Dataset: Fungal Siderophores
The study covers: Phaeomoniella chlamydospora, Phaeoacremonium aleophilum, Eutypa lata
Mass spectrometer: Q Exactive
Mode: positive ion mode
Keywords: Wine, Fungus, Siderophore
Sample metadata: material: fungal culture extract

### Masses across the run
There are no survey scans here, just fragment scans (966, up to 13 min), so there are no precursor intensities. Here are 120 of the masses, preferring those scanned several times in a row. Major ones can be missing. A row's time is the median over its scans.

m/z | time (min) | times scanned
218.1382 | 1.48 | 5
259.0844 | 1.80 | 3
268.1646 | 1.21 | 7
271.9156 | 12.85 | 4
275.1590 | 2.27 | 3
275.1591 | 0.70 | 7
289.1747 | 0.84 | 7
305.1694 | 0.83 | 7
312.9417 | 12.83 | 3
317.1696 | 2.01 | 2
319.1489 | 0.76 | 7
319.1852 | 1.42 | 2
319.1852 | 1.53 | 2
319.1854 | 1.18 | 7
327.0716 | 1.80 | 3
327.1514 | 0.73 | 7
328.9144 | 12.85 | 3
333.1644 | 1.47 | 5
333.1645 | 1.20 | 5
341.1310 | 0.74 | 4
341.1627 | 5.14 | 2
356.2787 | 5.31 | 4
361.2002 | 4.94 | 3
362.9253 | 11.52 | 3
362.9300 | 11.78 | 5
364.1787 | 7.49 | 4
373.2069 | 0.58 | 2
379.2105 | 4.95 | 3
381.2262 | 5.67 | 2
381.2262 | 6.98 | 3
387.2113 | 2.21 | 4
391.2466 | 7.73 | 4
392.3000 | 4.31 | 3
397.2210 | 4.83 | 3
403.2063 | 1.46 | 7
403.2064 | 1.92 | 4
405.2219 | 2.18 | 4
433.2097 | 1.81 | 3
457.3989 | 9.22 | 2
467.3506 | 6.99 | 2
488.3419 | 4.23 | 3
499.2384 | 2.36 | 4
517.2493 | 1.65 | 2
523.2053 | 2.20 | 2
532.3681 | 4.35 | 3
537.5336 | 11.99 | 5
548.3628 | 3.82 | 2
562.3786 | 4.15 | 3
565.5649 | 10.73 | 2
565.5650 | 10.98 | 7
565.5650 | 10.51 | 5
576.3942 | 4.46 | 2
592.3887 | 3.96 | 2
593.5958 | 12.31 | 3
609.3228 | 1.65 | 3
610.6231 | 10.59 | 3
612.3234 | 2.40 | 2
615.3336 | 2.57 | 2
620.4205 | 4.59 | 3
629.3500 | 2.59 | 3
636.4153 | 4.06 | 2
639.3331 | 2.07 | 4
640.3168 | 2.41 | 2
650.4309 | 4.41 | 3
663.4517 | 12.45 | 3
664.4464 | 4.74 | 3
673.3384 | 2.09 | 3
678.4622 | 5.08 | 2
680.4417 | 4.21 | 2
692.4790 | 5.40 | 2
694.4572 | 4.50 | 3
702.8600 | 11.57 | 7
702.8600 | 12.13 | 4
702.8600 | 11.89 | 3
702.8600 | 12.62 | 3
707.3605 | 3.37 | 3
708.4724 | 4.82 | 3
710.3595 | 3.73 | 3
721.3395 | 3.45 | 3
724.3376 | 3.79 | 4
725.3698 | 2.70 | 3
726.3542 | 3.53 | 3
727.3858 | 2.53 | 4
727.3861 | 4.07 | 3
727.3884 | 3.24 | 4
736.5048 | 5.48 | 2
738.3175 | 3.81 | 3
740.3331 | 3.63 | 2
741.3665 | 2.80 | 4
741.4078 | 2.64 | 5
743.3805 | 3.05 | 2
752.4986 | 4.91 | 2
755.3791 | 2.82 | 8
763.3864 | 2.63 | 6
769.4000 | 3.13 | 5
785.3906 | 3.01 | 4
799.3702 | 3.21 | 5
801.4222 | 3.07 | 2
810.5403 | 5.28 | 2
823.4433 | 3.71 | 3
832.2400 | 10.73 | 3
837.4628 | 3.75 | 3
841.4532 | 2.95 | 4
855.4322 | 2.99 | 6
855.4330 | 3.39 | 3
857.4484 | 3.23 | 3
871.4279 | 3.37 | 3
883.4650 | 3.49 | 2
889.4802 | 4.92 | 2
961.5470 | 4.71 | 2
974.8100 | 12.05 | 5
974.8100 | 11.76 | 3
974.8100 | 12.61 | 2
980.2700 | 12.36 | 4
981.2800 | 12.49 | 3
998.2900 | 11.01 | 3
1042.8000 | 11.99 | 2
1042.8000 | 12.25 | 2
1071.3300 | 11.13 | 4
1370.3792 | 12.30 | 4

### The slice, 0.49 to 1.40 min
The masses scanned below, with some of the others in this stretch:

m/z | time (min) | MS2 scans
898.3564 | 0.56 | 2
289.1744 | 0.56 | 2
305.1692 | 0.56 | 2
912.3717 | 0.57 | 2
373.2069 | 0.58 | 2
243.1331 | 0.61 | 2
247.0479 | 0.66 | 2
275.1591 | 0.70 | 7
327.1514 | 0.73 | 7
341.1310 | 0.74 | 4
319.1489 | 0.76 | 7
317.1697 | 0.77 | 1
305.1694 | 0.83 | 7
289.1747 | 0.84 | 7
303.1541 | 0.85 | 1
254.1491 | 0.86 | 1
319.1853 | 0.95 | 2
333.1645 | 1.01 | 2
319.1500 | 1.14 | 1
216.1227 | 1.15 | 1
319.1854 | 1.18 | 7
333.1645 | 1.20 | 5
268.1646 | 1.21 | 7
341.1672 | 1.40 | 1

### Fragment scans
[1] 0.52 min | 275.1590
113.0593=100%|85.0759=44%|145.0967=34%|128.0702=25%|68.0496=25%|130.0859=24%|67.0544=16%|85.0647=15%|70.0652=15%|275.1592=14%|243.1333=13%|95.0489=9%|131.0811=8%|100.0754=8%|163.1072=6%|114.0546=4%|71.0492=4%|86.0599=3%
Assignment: Likely formula C12H22N2O5 ([M+H]+, ion C12H23N2O5+). Class: Carboxylic acids and derivatives.
Ranked candidates for C12H22N2O5 [M+H]+:
19% COC(=O)C(N)CCCN(O)C(=O)C=C(C)CCO (in silico)
81% other

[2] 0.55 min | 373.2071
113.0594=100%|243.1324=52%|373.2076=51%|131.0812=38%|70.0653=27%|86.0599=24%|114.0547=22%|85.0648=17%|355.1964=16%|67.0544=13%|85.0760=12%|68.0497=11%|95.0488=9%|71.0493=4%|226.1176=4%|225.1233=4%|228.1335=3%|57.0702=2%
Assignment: Likely formula C16H28N4O6 ([M+H]+, ion C16H29N4O6+).
Ranked candidates for C16H28N4O6 [M+H]+:
18% CC(=CC(=O)N(O)CCCC(N)C(=O)NC1CCCN(O)C1=O)CCO (in silico)
4% CC(=CC(=O)N(O)CCCC1NC(=O)C(CCCNO)NC1=O)CCO (in silico)
78% other

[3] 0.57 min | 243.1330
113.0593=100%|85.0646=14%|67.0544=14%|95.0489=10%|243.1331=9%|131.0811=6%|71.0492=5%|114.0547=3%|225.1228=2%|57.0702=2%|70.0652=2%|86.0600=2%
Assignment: Composition C11H19N2O4+; not identified further.

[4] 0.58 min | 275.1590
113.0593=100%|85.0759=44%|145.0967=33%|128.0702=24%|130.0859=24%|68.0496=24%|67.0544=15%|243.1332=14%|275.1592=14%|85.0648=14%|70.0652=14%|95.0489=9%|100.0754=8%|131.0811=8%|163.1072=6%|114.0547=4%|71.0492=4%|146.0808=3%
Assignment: Likely formula C12H22N2O5 ([M+H]+, ion C12H23N2O5+). Class: Carboxylic acids and derivatives.
Ranked candidates for C12H22N2O5 [M+H]+:
19% COC(=O)C(N)CCCN(O)C(=O)C=C(C)CCO (in silico)
81% other

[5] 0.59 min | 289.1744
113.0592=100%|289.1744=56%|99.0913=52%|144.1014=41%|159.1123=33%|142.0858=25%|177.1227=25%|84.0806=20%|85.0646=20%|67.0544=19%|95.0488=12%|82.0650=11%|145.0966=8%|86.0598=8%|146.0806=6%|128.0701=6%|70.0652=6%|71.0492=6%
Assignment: Likely formula C13H24N2O5 ([M+H]+, ion C13H25N2O5+).
Ranked candidates for C13H24N2O5 [M+H]+:
22% CNC(CCCN(O)C(=O)C=C(C)CCO)C(=O)OC (in silico)
78% other

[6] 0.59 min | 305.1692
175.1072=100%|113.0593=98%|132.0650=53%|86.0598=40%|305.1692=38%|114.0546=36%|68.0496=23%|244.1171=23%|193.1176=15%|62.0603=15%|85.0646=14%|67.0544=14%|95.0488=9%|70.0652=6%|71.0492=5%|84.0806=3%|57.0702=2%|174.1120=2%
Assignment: Ion formula probably C13H25N2O6+.
Ranked candidates for C13H24N2O6 [M+H]+:
19% CC(=CC(=O)N(O)CCCC(C(=O)O)[N+](C)(C)[O-])CCO (in silico)
81% other

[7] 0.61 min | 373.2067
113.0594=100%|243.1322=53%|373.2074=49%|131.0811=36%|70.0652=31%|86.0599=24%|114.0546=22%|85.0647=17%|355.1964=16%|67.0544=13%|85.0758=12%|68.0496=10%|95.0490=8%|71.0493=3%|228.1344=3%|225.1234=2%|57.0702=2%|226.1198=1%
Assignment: Likely formula C16H28N4O6 ([M+H]+, ion C16H29N4O6+).
Ranked candidates for C16H28N4O6 [M+H]+:
18% CC(=CC(=O)N(O)CCCC(N)C(=O)NC1CCCN(O)C1=O)CCO (in silico)
4% CC(=CC(=O)N(O)CCCC1NC(=O)C(CCCNO)NC1=O)CCO (in silico)
78% other

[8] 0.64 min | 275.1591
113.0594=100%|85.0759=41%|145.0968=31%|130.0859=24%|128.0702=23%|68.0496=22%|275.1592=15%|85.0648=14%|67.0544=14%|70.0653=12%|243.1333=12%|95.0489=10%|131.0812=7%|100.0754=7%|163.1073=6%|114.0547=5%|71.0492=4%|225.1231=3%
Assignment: Likely formula C12H22N2O5 ([M+H]+, ion C12H23N2O5+). Class: Carboxylic acids and derivatives.
Ranked candidates for C12H22N2O5 [M+H]+:
19% COC(=O)C(N)CCCN(O)C(=O)C=C(C)CCO (in silico)
81% other

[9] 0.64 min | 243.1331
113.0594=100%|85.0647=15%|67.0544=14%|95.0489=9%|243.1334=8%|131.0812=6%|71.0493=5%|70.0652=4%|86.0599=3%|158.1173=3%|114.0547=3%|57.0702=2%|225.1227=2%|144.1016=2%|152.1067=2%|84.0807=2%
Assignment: Composition C11H19N2O4+; not identified further.

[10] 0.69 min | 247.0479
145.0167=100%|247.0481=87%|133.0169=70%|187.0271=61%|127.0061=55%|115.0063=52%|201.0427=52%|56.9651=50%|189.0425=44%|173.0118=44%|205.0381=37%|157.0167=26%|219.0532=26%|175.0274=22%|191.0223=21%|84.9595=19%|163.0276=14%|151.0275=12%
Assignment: Probably not a sample metabolite as such: calcium adduct ion, CaC8H15O6+.

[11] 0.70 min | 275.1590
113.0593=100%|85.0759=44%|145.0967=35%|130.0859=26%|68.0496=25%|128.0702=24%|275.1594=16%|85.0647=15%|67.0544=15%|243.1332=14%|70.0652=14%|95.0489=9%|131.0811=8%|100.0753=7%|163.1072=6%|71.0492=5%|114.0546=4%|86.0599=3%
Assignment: Likely formula C12H22N2O5 ([M+H]+, ion C12H23N2O5+). Class: Carboxylic acids and derivatives.
Ranked candidates for C12H22N2O5 [M+H]+:
19% COC(=O)C(N)CCCN(O)C(=O)C=C(C)CCO (in silico)
81% other

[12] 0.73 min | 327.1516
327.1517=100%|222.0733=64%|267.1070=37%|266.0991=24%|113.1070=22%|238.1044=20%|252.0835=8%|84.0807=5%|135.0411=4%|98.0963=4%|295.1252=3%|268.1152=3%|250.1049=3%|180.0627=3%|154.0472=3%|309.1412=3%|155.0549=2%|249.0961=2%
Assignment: Ion formula probably C13H24N2NaO6+.
Ranked candidates for C13H24N2O6 [M+Na]+:
15% CC(=CC(=O)N(O)CCCC(C(=O)O)[N+](C)(C)[O-])CCO (in silico)
85% other

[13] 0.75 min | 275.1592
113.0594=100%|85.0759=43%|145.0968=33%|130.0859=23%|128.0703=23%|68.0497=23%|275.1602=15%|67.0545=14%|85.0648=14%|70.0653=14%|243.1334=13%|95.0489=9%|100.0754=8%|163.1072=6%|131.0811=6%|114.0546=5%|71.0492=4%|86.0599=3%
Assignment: Likely formula C12H22N2O5 ([M+H]+, ion C12H23N2O5+). Class: Carboxylic acids and derivatives.
Ranked candidates for C12H22N2O5 [M+H]+:
19% COC(=O)C(N)CCCN(O)C(=O)C=C(C)CCO (in silico)
81% other

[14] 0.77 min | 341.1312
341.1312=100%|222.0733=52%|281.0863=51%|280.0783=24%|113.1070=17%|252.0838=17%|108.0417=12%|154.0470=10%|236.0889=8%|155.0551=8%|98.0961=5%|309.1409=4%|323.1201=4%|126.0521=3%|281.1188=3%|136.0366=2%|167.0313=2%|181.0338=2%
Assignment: Ion formula probably C13H22N2NaO7+. This ion alone may not settle the call.

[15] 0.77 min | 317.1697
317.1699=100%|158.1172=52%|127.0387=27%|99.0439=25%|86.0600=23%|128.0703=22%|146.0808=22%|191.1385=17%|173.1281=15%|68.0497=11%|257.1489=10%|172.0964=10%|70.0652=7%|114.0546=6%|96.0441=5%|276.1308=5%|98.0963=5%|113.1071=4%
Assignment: Likely formula C14H24N2O6 ([M+H]+, ion C14H25N2O6+). Class: Carboxylic acids and derivatives.

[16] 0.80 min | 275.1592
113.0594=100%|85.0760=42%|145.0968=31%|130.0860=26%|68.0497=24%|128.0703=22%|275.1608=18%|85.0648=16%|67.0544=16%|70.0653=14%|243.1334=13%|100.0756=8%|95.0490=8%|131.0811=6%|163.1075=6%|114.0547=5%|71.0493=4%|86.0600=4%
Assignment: Likely formula C12H22N2O5 ([M+H]+, ion C12H23N2O5+). Class: Carboxylic acids and derivatives.
Ranked candidates for C12H22N2O5 [M+H]+:
19% COC(=O)C(N)CCCN(O)C(=O)C=C(C)CCO (in silico)
81% other

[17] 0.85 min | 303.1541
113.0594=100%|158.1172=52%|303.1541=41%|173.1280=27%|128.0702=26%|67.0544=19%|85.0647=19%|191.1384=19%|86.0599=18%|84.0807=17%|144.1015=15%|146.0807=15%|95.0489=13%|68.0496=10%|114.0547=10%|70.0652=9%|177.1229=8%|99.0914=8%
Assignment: Ion formula probably C13H23N2O6+.
Ranked candidates for C13H22N2O6 [M+H]+:
48% CC(=O)NC(CCCN(O)C(=O)C=C(C)CCO)C(=O)O
52% other

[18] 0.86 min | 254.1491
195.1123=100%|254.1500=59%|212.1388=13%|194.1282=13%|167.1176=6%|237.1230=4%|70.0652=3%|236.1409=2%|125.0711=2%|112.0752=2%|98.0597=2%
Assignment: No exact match. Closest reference: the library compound, CN(CCc1c[nH]cn1)C(CCC(=O)O)C(=O)O ([M+H]+ 256.1292), shifted by -1.9793 (+CH2 -O). Formula C12H19N3O3, [M+H]+. The scaffold is a hypothesis.

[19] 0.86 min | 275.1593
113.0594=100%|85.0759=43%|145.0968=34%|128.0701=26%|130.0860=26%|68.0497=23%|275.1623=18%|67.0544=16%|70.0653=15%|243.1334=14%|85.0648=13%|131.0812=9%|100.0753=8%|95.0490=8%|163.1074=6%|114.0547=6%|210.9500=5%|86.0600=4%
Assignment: Likely formula C12H22N2O5 ([M+H]+, ion C12H23N2O5+). Class: Carboxylic acids and derivatives.
Ranked candidates for C12H22N2O5 [M+H]+:
19% COC(=O)C(N)CCCN(O)C(=O)C=C(C)CCO (in silico)
81% other

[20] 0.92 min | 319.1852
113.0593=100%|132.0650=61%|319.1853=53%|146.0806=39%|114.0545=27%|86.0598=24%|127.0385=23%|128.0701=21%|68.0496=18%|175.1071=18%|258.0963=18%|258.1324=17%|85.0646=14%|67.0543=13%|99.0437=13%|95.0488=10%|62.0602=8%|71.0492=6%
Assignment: Formula candidates: C14H27N2O6+, score 0.57. Top candidate: [M+H]+ of C14H26N2O6. Fragments with one fitting formula: 146.0806 C6H12NO3+, 132.0650 C5H10NO3+, 114.0545 C5H8NO2+, 113.0593 C6H9O2+, 86.0598 C4H8NO+.

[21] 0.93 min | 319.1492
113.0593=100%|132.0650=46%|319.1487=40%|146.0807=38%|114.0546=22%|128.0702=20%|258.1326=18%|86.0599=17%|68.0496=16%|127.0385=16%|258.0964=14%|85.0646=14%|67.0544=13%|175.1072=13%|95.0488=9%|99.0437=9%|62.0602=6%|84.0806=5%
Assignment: Ion formula probably C13H23N2O7+.

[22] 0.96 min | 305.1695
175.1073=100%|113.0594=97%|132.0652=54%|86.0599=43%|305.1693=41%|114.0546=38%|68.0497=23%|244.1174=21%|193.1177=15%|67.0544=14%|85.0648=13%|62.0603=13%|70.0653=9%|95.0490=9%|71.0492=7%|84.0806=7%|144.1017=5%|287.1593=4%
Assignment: Ion formula probably C13H25N2O6+.
Ranked candidates for C13H24N2O6 [M+H]+:
19% CC(=CC(=O)N(O)CCCC(C(=O)O)[N+](C)(C)[O-])CCO (in silico)
81% other

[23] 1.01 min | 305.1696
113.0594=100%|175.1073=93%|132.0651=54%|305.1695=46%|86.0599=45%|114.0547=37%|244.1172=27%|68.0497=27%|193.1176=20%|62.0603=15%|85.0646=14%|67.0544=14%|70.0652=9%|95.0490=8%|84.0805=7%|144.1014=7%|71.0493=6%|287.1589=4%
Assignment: Ion formula probably C13H25N2O6+.
Ranked candidates for C13H24N2O6 [M+H]+:
19% CC(=CC(=O)N(O)CCCC(C(=O)O)[N+](C)(C)[O-])CCO (in silico)
81% other

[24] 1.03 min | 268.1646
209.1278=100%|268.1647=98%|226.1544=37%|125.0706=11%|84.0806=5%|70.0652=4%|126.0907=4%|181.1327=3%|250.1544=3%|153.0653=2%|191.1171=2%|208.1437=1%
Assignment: Likely formula C13H21N3O3 ([M+H]+, ion C13H22N3O3+). Class: Carboxylic acids and derivatives.
Ranked candidates for C13H21N3O3 [M+H]+:
21% CC(=O)NCCCCC1NC(=O)C2CCCN2C1=O (in silico)
79% other

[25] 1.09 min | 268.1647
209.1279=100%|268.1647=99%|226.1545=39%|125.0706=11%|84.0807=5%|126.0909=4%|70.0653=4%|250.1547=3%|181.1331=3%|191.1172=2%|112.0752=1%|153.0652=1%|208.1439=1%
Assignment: Likely formula C13H21N3O3 ([M+H]+, ion C13H22N3O3+). Class: Carboxylic acids and derivatives.
Ranked candidates for C13H21N3O3 [M+H]+:
21% CC(=O)NCCCCC1NC(=O)C2CCCN2C1=O (in silico)
79% other

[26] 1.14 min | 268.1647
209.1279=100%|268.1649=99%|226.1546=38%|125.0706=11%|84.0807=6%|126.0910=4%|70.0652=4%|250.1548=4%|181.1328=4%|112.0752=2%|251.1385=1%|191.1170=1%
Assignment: Likely formula C13H21N3O3 ([M+H]+, ion C13H22N3O3+). Class: Carboxylic acids and derivatives.
Ranked candidates for C13H21N3O3 [M+H]+:
21% CC(=O)NCCCCC1NC(=O)C2CCCN2C1=O (in silico)
79% other

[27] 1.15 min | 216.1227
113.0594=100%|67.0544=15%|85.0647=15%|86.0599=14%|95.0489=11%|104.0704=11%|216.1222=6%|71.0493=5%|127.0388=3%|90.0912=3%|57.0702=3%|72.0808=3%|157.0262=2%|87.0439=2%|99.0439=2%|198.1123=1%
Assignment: Composition C10H18NO4+; not identified further. Class: Carboxylic acids and derivatives.

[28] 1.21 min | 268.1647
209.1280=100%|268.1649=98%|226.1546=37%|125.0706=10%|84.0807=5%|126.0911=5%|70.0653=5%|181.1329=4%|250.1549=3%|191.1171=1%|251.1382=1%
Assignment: Likely formula C13H21N3O3 ([M+H]+, ion C13H22N3O3+). Class: Carboxylic acids and derivatives.
Ranked candidates for C13H21N3O3 [M+H]+:
21% CC(=O)NCCCCC1NC(=O)C2CCCN2C1=O (in silico)
79% other

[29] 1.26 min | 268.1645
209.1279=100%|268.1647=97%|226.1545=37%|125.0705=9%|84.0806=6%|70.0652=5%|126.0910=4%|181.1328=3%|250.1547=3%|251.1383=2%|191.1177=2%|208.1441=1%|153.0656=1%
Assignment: Likely formula C13H21N3O3 ([M+H]+, ion C13H22N3O3+). Class: Carboxylic acids and derivatives.
Ranked candidates for C13H21N3O3 [M+H]+:
21% CC(=O)NCCCCC1NC(=O)C2CCCN2C1=O (in silico)
79% other

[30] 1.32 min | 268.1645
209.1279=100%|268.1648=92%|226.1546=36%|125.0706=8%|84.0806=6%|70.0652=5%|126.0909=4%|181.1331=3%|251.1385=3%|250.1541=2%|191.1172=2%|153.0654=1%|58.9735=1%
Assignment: Likely formula C13H21N3O3 ([M+H]+, ion C13H22N3O3+). Class: Carboxylic acids and derivatives.
Ranked candidates for C13H21N3O3 [M+H]+:
21% CC(=O)NCCCCC1NC(=O)C2CCCN2C1=O (in silico)
79% other

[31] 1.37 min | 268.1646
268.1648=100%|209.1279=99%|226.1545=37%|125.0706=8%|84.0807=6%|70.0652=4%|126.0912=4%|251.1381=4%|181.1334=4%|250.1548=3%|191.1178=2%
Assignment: Likely formula C13H21N3O3 ([M+H]+, ion C13H22N3O3+). Class: Carboxylic acids and derivatives.
Ranked candidates for C13H21N3O3 [M+H]+:
21% CC(=O)NCCCCC1NC(=O)C2CCCN2C1=O (in silico)
79% other

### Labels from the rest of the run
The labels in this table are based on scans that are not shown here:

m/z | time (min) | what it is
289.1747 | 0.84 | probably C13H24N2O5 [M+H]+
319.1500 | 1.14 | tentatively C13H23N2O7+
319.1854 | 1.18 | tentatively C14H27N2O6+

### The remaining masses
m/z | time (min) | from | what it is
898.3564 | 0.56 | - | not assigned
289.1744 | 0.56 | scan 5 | probably C13H24N2O5 [M+H]+
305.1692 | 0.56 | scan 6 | tentatively C13H25N2O6+
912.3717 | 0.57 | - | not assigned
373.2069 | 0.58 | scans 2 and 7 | probably C16H28N4O6 [M+H]+
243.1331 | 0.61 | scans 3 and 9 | C11H19N2O4+
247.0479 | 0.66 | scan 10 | probably a calcium adduct ion
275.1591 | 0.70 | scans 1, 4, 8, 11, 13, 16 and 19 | probably C12H22N2O5 [M+H]+
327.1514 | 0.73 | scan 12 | tentatively C13H24N2NaO6+
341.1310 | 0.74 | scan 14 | tentatively C13H22N2NaO7+
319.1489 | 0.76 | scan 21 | tentatively C13H23N2O7+
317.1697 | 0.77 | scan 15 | probably C14H24N2O6 [M+H]+
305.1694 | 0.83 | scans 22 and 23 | tentatively C13H25N2O6+
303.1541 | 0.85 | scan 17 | tentatively C13H23N2O6+
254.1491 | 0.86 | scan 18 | probably C12H19N3O3 [M+H]+
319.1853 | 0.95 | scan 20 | not assigned
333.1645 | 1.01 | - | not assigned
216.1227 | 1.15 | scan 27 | C10H18NO4+
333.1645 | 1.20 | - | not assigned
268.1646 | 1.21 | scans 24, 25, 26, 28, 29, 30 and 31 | probably C13H21N3O3 [M+H]+
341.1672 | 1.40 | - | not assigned